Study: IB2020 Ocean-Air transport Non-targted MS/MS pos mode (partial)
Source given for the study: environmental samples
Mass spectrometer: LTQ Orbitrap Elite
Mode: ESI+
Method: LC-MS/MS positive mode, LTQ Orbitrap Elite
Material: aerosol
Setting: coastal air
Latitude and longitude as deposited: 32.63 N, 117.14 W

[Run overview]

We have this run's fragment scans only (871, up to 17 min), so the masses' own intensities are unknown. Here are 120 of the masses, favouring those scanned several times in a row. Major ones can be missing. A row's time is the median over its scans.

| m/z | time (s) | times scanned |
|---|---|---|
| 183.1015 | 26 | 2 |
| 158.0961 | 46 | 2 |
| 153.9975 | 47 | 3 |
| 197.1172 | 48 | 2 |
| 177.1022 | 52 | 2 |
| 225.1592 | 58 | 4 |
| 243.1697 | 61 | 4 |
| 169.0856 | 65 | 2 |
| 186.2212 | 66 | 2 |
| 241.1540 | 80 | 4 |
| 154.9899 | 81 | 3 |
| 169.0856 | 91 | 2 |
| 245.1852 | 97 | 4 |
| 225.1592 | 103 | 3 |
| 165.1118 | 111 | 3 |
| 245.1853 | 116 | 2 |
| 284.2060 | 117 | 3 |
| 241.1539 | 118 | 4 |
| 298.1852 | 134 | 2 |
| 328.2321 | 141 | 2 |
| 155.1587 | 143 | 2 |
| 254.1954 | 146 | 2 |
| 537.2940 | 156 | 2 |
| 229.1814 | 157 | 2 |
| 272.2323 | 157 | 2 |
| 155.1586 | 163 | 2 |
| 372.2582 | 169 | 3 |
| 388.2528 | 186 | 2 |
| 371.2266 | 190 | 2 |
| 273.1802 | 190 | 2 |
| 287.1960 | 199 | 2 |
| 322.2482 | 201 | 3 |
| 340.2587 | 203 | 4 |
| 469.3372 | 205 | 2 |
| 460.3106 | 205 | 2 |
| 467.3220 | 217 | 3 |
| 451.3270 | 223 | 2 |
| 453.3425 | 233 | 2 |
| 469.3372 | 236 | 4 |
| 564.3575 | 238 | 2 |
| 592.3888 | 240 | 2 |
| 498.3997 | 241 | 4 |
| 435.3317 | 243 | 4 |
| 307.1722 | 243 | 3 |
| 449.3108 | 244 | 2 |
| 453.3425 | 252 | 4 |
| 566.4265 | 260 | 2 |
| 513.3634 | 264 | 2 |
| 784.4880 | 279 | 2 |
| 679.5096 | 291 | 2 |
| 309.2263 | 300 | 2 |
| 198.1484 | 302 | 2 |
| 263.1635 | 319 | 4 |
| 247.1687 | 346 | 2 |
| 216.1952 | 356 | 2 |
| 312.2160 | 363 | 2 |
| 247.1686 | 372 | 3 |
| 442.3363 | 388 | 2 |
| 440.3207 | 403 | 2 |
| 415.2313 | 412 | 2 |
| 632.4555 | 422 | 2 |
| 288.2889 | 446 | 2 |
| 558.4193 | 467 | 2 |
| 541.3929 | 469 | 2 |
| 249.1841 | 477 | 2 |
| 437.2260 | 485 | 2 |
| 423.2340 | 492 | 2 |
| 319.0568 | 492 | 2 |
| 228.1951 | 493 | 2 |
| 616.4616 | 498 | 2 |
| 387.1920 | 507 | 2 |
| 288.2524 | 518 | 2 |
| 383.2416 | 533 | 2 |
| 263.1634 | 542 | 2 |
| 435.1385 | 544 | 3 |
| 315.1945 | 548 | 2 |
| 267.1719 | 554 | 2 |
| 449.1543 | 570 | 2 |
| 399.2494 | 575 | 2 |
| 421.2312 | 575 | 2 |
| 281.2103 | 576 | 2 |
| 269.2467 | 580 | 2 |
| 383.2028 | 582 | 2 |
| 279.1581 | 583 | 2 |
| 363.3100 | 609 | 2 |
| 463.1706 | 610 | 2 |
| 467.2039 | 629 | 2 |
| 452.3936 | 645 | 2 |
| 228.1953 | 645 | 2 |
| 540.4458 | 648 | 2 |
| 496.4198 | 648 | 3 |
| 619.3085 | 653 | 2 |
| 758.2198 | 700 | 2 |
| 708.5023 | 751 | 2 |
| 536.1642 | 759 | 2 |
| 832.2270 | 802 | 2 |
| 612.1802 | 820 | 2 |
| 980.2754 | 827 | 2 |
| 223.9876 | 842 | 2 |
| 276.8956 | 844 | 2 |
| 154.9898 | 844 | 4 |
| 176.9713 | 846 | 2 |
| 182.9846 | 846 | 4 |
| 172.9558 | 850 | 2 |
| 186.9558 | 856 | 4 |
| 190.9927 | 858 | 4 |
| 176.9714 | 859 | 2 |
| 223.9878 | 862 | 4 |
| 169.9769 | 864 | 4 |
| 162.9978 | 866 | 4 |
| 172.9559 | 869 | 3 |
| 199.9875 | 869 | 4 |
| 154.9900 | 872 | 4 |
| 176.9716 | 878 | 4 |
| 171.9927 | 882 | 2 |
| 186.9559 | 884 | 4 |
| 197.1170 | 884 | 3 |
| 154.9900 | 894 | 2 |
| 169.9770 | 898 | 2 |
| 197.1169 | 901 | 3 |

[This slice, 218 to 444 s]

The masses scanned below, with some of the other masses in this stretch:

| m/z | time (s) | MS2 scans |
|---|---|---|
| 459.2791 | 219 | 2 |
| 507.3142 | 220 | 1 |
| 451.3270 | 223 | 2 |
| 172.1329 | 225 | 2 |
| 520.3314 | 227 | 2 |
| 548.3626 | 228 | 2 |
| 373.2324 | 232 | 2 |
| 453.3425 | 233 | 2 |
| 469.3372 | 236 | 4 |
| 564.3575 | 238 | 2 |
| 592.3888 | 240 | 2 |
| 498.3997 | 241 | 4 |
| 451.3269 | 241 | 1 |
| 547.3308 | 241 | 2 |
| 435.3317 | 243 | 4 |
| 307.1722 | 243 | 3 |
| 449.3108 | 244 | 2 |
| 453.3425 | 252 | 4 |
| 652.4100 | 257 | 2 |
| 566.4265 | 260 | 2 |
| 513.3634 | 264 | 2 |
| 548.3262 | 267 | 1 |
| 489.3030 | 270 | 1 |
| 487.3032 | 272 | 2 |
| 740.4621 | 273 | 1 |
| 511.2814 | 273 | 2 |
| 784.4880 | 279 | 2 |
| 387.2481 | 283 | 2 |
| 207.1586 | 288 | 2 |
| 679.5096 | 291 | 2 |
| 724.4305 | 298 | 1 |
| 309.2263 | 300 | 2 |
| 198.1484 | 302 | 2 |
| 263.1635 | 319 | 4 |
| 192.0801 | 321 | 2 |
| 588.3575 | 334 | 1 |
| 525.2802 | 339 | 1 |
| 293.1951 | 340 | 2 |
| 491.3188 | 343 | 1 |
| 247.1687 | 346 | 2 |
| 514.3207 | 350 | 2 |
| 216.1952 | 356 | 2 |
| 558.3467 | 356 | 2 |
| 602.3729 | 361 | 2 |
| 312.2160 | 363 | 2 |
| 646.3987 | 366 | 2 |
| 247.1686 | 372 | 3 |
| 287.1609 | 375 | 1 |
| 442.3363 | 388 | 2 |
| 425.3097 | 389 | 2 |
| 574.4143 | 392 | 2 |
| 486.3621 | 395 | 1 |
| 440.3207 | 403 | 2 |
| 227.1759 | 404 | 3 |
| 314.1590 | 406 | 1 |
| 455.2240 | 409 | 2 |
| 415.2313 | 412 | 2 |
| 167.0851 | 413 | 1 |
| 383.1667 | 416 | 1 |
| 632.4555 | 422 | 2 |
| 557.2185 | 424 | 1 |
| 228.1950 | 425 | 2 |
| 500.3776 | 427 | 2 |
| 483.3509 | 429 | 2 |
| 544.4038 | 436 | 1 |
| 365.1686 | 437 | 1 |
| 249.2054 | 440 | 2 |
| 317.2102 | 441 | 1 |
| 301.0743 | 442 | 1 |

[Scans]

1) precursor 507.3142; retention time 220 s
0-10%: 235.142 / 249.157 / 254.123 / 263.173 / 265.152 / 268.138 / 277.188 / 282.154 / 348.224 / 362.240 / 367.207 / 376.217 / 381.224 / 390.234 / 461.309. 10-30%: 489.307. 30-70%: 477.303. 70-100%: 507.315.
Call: Losses from the precursor: CH2O to 477.303, CH2O2 to 461.309.

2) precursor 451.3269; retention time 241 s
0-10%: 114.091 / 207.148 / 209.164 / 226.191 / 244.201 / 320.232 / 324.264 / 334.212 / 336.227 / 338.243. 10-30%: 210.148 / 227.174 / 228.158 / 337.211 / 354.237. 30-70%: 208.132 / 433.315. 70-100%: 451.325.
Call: Likely formula C24H42N4O4 ([M+H]+, ion C24H43N4O4+). Estimated probability 0.97.
Assigned peaks:
  451.325 C24H43N4O4+ precursor
  433.315 C24H41N4O3+
  354.237 C18H32N3O4+
  338.243 C18H32N3O3+
  337.211 C18H29N2O4+
  336.227 C18H30N3O3+
  334.212 C18H28N3O3+
  324.264 C18H34N3O2+
  320.232 C18H30N3O2+
  244.201 C12H26N3O2+
  228.158 C12H22NO3+
  227.174 C12H23N2O2+
  226.191 C12H24N3O+
  210.148 C12H20NO2+
  209.164 C12H21N2O+
  208.132 C12H18NO2+
  207.148 C12H19N2O+
  114.091 C6H12NO+
Possible structures for C24H42N4O4 [M+H]+ (probability):
  O=C1CCCCC(=O)NCCCCCCNC(=O)CCCCC(=O)NCCCCC=CN1 (in silico): 0.17
  none of these: 0.83

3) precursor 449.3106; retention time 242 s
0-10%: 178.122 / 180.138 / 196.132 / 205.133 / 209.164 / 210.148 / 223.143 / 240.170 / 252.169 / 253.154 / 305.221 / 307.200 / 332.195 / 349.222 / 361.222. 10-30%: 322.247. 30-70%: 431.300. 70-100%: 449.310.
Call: Ion formula C24H41N4O4+; adduct and structure open. Estimated probability 0.99.
Assigned peaks:
  449.310 C24H41N4O4+ precursor
  431.300 C24H39N4O3+
  361.222 C19H29N4O3+
  349.222 C18H29N4O3+
  332.195 C18H26N3O3+
  322.247 C18H32N3O2+
  307.200 C17H27N2O3+
  253.154 C13H21N2O3+
  240.170 C12H22N3O2+
  223.143 C12H19N2O2+
  210.148 C12H20NO2+
  196.132 C11H18NO2+
  180.138 C11H18NO+
  178.122 C11H16NO+

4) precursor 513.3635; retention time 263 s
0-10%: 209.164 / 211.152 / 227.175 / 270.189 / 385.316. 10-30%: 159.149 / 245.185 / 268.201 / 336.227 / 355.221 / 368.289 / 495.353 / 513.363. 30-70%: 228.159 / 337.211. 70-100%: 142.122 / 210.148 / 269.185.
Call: Likely formula C26H48N4O6 ([M+H]+, ion C26H49N4O6+). Estimated probability 0.98.
Assigned peaks:
  513.363 C26H49N4O6+ precursor
  495.353 C26H47N4O5+
  385.316 C20H41N4O3+
  368.289 C20H38N3O3+
  355.221 C18H31N2O5+
  337.211 C18H29N2O4+
  336.227 C18H30N3O3+
  269.185 C14H25N2O3+
  268.201 C14H26N3O2+
  245.185 C12H25N2O3+
  228.159 C12H22NO3+
  227.175 C12H23N2O2+
  210.148 C12H20NO2+
  209.164 C12H21N2O+
  159.149 C8H19N2O+
  142.122 C8H16NO+

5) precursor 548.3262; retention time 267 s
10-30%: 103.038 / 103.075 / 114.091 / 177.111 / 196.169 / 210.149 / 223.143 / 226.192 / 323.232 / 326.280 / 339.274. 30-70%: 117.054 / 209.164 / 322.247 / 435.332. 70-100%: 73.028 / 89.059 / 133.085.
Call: Ion formula C23H50NO13+; adduct and structure open. Estimated probability 0.98.
Assigned peaks:
  210.149 C12H20NO2+
  196.169 C12H22NO+
  177.111 C8H17O4+
  133.085 C6H13O3+
  117.054 C5H9O3+
  103.075 C5H11O2+
  103.038 C4H7O3+
  89.059 C4H9O2+
  73.028 C3H5O2+

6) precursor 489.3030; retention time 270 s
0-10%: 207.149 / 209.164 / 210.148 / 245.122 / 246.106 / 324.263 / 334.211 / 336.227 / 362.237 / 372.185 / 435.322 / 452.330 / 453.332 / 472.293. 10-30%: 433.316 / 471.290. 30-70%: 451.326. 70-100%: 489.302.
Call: Ion formula C24H42N4NaO5+; adduct and structure open. Another ion of the same compound would help confirm this.

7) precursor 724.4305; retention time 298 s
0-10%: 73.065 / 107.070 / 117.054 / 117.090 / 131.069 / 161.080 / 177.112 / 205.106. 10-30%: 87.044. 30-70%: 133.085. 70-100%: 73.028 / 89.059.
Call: Likely formula C31H62O17 ([M+NH4]+, ion C31H66NO17+). Estimated probability 0.82.
Assigned peaks:
  205.106 C9H17O5+
  177.112 C8H17O4+
  133.085 C6H13O3+
  131.069 C6H11O3+
  117.054 C5H9O3+
  107.070 C4H11O3+
  89.059 C4H9O2+
  87.044 C4H7O2+
  73.028 C3H5O2+
Possible structures for C31H62O17 [M+NH4]+ (probability):
  O=C(O)CCOCCOCCOCCOCCOCCOCCOCCOCCOCCOCCOCCOCCOCCOCCO: 0.15
  O=COCCOCCOCCOCCOCCOCCOCCOCCOCCOCCOCCOCCOCCOCCOCCO (in silico): 0.10
  COC(=O)COCCOCCOCCOCCOCCOCCOCCOCCOCCOCCOCCOCCOCCOCCO: 0.08
  none of these: 0.67

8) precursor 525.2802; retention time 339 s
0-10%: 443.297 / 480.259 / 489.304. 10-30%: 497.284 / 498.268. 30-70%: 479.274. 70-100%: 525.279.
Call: Losses from the precursor: HCN to 498.268, CO to 497.284, CH2O2 to 479.274. Tentative formulas, best first: C26H41N2O9+, score 0.81. Top candidate: [M+H]+ of C26H40N2O9. Under C26H41N2O9+: fragment formulas: 498.268 C25H40NO9+, 497.284 C25H41N2O8+, 480.259 C25H38NO8+, 479.274 C25H39N2O7+.

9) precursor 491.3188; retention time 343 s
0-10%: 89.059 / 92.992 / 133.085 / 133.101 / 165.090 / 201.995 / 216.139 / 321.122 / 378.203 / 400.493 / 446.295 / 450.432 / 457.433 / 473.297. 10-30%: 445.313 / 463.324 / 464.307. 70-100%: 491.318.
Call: Losses from the precursor: HCN to 464.307, CO to 463.324, CH2O2 to 445.313. Low-mass fragments fit 133.085 C6H13O3+, 89.059 C4H9O2+.

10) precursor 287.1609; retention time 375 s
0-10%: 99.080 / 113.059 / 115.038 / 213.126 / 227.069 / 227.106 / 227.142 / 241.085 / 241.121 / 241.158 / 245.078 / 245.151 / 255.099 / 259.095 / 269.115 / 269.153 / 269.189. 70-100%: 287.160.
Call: Ion formula probably C16H24NaO3+. Another ion of the same compound would help confirm this.

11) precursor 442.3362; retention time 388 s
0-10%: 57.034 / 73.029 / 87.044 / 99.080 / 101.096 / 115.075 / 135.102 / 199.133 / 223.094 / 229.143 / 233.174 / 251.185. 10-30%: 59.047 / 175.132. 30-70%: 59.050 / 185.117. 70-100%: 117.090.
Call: [M+NH4]+ of C21H44O8; probably PPG (7), CC(O)COC(C)COC(C)COC(C)COC(C)COC(C)COC(C)CO or a near isomer. Estimated probability 0.89.
Assigned peaks:
  251.185 C12H27O5+
  233.174 C12H25O4+
  185.117 C10H17O3+
  175.132 C9H19O3+
  117.090 C6H13O2+
  115.075 C6H11O2+
  101.096 C6H13O+
  59.050 C3H7O+
Possible structures for C21H44O8 [M+NH4]+ (probability):
  PPG (7), CC(O)COC(C)COC(C)COC(C)COC(C)COC(C)COC(C)CO: 0.49
  CC(O)COCC(C)OCC(C)OCC(C)OCC(C)OCC(C)OCC(C)O: 0.06
  none of these: 0.45

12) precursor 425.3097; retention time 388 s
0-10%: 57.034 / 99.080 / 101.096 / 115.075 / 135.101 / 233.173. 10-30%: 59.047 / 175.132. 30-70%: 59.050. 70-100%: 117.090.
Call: Elutes with scan 11, and together they fit one molecule, C21H44O8, as [M+NH4]+ there and [M+H]+ here. Tentatively PPG (7), CC(O)COC(C)COC(C)COC(C)COC(C)COC(C)COC(C)CO (C21H44O8, [M+H]+). Estimated probability 0.68.
Assigned peaks:
  175.132 C9H19O3+
  117.090 C6H13O2+
  115.075 C6H11O2+
  99.080 C6H11O+
  59.050 C3H7O+
Possible structures for C21H44O8 [M+H]+ (probability):
  PPG (7), CC(O)COC(C)COC(C)COC(C)COC(C)COC(C)COC(C)CO: 0.68
  none of these: 0.32

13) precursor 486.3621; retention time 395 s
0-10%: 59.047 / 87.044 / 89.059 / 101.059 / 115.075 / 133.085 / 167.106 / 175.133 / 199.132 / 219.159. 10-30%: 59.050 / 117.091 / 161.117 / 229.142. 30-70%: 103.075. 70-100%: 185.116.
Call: Likely formula C23H48O9 ([M+NH4]+, ion C23H52NO9+). This scan alone may not settle the call. Estimated probability 0.88.
Assigned peaks:
  229.142 C12H21O4+
  199.132 C11H19O3+
  185.116 C10H17O3+
  175.133 C9H19O3+
  167.106 C10H15O2+
  161.117 C8H17O3+
  117.091 C6H13O2+
  103.075 C5H11O2+
  101.059 C5H9O2+
  59.050 C3H7O+
Possible structures for C23H48O9 [M+NH4]+ (probability):
  CC(O)COC(C)COC(C)COC(C)COC(C)COC(C)COC(C)COCCO (in silico): 0.07
  CC(CO)OCC(C)OCC(C)OCC(C)OCC(C)OCC(C)OCC(C)OCCO (in silico): 0.03
  none of these: 0.90

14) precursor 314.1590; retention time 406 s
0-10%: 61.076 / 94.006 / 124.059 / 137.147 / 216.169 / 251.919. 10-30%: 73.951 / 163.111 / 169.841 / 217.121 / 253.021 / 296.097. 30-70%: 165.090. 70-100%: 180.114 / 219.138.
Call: Tentative formulas, best first: C15H24NO6+, score 0.60. Under C15H24NO6+: assigned product ions: 219.138 C14H19O2+, 217.121 C14H17O2+, 165.090 C10H13O2+, 163.111 C11H15O+, 124.059 C3H10NO4+.

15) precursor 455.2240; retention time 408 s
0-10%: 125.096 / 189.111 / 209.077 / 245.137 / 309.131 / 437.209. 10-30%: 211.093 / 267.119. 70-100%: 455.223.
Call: Ion formula probably C21H36NaO9+.
Assigned peaks:
  455.223 C21H36NaO9+ precursor
  267.119 C12H20NaO5+
  245.137 C12H21O5+
  211.093 C9H16NaO4+
  189.111 C9H17O4+

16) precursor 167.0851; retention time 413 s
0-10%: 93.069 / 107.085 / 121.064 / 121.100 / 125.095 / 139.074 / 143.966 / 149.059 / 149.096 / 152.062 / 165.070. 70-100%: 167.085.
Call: Ion formula probably C13H11+. Possibly formed in the source.

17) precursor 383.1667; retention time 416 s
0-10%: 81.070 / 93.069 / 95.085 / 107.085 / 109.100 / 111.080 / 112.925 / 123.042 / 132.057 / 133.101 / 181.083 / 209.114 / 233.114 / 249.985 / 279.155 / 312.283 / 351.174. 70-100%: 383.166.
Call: Ion formula probably C17H28NaO8+. Estimated probability 0.61.
Assigned peaks:
  383.166 C17H28NaO8+ precursor
  279.155 C14H24NaO4+
  233.114 C12H18NaO3+
  209.114 C10H18NaO3+
  181.083 C8H14NaO3+
  133.101 C10H13+
  132.057 C9H8O+•
  123.042 C5H8NaO2+
  111.080 C7H11O+
  109.100 C8H13+
  107.085 C8H11+
  95.085 C7H11+
  93.069 C7H9+
  81.070 C6H9+

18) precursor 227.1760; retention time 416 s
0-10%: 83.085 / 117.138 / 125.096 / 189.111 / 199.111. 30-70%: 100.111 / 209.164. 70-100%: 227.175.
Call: Likely formula C12H22N2O2 ([M+H]+, ion C12H23N2O2+). Estimated probability 0.83.
Assigned peaks:
  227.175 C12H23N2O2+ precursor
  209.164 C12H21N2O+
  125.096 C8H13O+
  100.111 C6H14N+
Possible structures for C12H22N2O2 [M+H]+ (probability):
  1,8-diazacyclotetradecane-2,7-dione, O=C1CCCCC(=O)NCCCCCCN1: 0.37
  none of these: 0.63

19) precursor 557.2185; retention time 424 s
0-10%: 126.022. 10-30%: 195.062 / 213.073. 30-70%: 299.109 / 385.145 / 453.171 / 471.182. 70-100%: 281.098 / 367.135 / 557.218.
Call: [M+Na]+ of C24H38O13, probably CC(O)CC(=O)OC(C)CC(=O)OC(C)CC(=O)OC(C)CC(=O)OC(C)CC(=O)OC(C)CC(=O)O. Estimated probability 0.79. Class: Carboxylic acids and derivatives.
Assigned peaks:
  557.218 C24H38NaO13+ precursor
  471.182 C20H32NaO11+
  453.171 C20H30NaO10+
  385.145 C16H26NaO9+
  367.135 C16H24NaO8+
  299.109 C12H20NaO7+
  281.098 C12H18NaO6+
  213.073 C8H14NaO5+
  195.062 C8H12NaO4+
Possible structures for C24H38O13 [M+Na]+ (probability):
  CC(O)CC(=O)OC(C)CC(=O)OC(C)CC(=O)OC(C)CC(=O)OC(C)CC(=O)OC(C)CC(=O)O: 0.79
  none of these: 0.21

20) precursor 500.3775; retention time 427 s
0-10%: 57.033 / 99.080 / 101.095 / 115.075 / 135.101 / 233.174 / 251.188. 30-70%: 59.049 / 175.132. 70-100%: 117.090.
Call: [M+NH4]+ of C24H50O9, probably PPG (8), CC(O)COC(C)COC(C)COC(C)COC(C)COC(C)COC(C)COC(C)CO. Estimated probability 0.72.
Assigned peaks:
  233.174 C12H25O4+
  175.132 C9H19O3+
  117.090 C6H13O2+
  115.075 C6H11O2+
  99.080 C6H11O+
  59.049 C3H7O+
Possible structures for C24H50O9 [M+NH4]+ (probability):
  PPG (8), CC(O)COC(C)COC(C)COC(C)COC(C)COC(C)COC(C)COC(C)CO: 0.72
  CC(O)COC(C)COC(C)COC(C)COCC(C)OCC(C)OCC(C)OCC(C)O: 0.06
  none of these: 0.22

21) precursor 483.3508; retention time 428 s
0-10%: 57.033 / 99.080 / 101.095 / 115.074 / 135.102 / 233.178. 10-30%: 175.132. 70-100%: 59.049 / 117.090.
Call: Appears at about the same time as scan 20, and the two masses fit one molecule, C24H50O9, as [M+NH4]+ there and [M+H]+ here. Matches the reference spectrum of PPG (8). Formula C24H50O9, ion [M+H]+, structure CC(O)COC(C)COC(C)COC(C)COC(C)COC(C)COC(C)COC(C)CO. No standard was run, so an isomer is possible.
Assigned peaks:
  175.132 C9H19O3+
  117.090 C6H13O2+
  115.074 C6H11O2+
  101.095 C6H13O+
  99.080 C6H11O+
  59.049 C3H7O+
  57.033 C3H5O+

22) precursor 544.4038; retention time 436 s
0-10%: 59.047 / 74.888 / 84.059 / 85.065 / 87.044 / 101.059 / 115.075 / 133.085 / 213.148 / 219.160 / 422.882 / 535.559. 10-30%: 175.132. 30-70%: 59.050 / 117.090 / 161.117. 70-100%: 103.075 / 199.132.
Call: Likely formula C26H54O10 ([M+NH4]+, ion C26H58NO10+). Estimated probability 0.97.
Assigned peaks:
  213.148 C12H21O3+
  199.132 C11H19O3+
  175.132 C9H19O3+
  161.117 C8H17O3+
  117.090 C6H13O2+
  115.075 C6H11O2+
  103.075 C5H11O2+
  101.059 C5H9O2+
  87.044 C4H7O2+
  85.065 C5H9O+
  59.050 C3H7O+

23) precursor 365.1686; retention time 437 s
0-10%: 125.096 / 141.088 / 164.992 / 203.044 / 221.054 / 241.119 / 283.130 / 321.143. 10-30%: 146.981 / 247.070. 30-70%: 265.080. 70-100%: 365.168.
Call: [M+Na]+ of C14H31O7P, probably bis(2-butoxyethyl) 2-hydroxyethyl phosphate, CCCCOCCOP(=O)(OCCO)OCCOCCCC. Estimated probability 0.74.
Assigned peaks:
  365.168 C14H31NaO7P+ precursor
  321.143 C12H27NaO6P+
  265.080 C8H19NaO6P+
  247.070 C8H17NaO5P+
  241.119 C9H22O5P+
  221.054 C6H15NaO5P+
  203.044 C6H13NaO4P+
  164.992 C2H7NaO5P+
  146.981 C2H5NaO4P+
Possible structures for C14H31O7P [M+Na]+ (probability):
  bis(2-butoxyethyl) 2-hydroxyethyl phosphate, CCCCOCCOP(=O)(OCCO)OCCOCCCC: 0.74
  none of these: 0.26

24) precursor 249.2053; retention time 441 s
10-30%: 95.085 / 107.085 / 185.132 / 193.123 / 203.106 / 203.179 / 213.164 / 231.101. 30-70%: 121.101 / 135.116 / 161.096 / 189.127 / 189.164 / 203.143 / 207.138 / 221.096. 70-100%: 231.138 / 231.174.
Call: Ion formula probably C13H29O4+. This spectrum alone may not be enough to confirm it.

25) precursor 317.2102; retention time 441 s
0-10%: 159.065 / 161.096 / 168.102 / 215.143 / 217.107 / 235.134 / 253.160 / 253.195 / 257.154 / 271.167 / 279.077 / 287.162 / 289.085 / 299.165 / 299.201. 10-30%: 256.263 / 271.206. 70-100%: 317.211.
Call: Likely formula C20H28O3 ([M+H]+, ion C20H29O3+).

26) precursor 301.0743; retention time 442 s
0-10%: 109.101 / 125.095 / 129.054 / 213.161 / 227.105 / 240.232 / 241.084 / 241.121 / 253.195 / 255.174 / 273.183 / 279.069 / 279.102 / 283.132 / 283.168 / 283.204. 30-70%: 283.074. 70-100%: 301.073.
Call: Low-mass fragments fit 129.054 C6H9O3+, 109.101 C8H13+.

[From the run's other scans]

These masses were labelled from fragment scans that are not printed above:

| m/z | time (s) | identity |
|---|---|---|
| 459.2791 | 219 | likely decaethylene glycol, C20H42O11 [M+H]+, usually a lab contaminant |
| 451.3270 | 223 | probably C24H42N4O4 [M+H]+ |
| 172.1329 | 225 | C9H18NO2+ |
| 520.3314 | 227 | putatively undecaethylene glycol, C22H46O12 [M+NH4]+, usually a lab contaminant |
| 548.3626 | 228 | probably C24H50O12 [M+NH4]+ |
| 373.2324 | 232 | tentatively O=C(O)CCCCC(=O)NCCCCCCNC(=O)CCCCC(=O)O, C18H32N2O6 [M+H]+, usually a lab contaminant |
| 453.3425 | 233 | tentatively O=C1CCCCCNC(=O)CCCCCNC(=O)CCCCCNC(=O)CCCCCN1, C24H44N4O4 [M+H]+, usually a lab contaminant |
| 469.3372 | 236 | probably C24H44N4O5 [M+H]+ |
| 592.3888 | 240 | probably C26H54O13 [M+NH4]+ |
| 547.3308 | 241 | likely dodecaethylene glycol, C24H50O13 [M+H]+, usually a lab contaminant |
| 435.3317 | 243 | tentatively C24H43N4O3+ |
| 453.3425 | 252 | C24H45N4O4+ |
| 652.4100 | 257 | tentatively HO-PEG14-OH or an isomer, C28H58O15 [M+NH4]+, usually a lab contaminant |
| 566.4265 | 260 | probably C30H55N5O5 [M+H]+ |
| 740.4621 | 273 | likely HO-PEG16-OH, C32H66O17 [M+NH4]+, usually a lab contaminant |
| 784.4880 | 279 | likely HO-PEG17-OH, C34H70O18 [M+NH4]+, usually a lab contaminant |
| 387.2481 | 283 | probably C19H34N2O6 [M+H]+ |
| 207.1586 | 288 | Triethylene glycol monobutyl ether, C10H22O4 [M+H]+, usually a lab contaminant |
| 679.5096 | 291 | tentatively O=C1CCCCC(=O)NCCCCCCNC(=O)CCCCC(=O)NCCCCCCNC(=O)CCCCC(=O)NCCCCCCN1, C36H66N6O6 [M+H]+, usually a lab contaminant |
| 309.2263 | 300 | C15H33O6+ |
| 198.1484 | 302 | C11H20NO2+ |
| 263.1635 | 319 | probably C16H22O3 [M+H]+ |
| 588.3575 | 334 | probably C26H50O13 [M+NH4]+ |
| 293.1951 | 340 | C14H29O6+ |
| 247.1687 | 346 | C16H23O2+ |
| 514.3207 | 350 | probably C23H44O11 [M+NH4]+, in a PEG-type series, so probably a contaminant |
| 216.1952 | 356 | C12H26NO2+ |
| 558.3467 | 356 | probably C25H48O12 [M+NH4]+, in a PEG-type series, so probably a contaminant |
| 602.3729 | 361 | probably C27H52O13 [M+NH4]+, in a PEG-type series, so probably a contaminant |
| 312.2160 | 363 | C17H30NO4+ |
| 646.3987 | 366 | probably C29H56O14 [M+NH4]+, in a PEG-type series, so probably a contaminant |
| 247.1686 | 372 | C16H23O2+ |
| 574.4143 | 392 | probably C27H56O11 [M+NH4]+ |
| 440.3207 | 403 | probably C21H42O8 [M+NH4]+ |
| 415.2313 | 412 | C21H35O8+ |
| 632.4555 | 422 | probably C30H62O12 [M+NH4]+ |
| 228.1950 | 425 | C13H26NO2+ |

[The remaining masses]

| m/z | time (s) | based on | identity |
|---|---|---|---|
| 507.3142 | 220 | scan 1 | unknown |
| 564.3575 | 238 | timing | probably [M+NH4]+ of the molecule that gives 547.3308 (likely dodecaethylene glycol), usually a lab contaminant |
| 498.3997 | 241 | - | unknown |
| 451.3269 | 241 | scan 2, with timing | probably [M+H-H2O]+ of the molecule that gives 469.3372 (C24H44N4O5) |
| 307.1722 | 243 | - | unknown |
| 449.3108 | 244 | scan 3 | C24H41N4O4+ |
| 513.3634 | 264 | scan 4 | probably C26H48N4O6 [M+H]+ |
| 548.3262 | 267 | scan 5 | C23H50NO13+ |
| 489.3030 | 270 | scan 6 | probably C24H42N4NaO5+ |
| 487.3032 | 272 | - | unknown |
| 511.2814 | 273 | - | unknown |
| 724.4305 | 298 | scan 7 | probably C31H62O17 [M+NH4]+ |
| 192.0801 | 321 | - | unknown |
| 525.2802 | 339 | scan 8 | unknown |
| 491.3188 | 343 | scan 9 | unknown |
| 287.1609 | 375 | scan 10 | tentatively C16H24NaO3+ |
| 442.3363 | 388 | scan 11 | likely PPG (7) or an isomer, C21H44O8 [M+NH4]+, usually a lab contaminant |
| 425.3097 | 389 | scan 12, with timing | probably [M+H]+ of the molecule that gives 442.3363 (likely PPG (7) or an isomer), usually a lab contaminant |
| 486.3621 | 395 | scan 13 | probably C23H48O9 [M+NH4]+ |
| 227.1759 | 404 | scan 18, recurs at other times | probably C12H22N2O2 [M+H]+ (perhaps background, or a peak's tail) |
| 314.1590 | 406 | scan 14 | unknown |
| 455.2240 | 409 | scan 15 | tentatively C21H36NaO9+ |
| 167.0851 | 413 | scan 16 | tentatively C13H11+ |
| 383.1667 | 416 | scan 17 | tentatively C17H28NaO8+ |
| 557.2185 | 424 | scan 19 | likely CC(O)CC(=O)OC(C)CC(=O)OC(C)CC(=O)OC(C)CC(=O)OC(C)CC(=O)OC(C)CC(=O)O, C24H38O13 [M+Na]+, usually a lab contaminant |
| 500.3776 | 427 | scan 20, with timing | probably [M+NH4]+ of the molecule that gives 483.3509 (putatively PPG (8)), usually a lab contaminant |
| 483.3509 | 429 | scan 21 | putatively PPG (8), C24H50O9 [M+H]+, usually a lab contaminant |
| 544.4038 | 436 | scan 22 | probably C26H54O10 [M+NH4]+ |
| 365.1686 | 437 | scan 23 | likely bis(2-butoxyethyl) 2-hydroxyethyl phosphate, C14H31O7P [M+Na]+, usually a lab contaminant |
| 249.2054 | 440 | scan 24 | tentatively C13H29O4+ |
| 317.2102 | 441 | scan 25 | probably C20H28O3 [M+H]+ |
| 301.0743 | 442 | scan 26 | unknown |

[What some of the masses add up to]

- At 236 s, 2 masses probably come from one molecule, C24H44N4O5: 469.3372 [M+H]+ and 451.3269 [M+H-H2O]+.
- At 241 s, 2 masses probably come from one molecule, likely dodecaethylene glycol (C24H50O13), usually a lab contaminant: 547.3308 [M+H]+ and 564.3575 [M+NH4]+.
- At 388 s, 2 masses probably come from one molecule, likely PPG (7) or an isomer (C21H44O8), usually a lab contaminant: 442.3363 [M+NH4]+ and 425.3097 [M+H]+.
- At 429 s, 2 masses probably come from one molecule, putatively PPG (8) (C24H50O9), usually a lab contaminant: 483.3509 [M+H]+ and 500.3776 [M+NH4]+.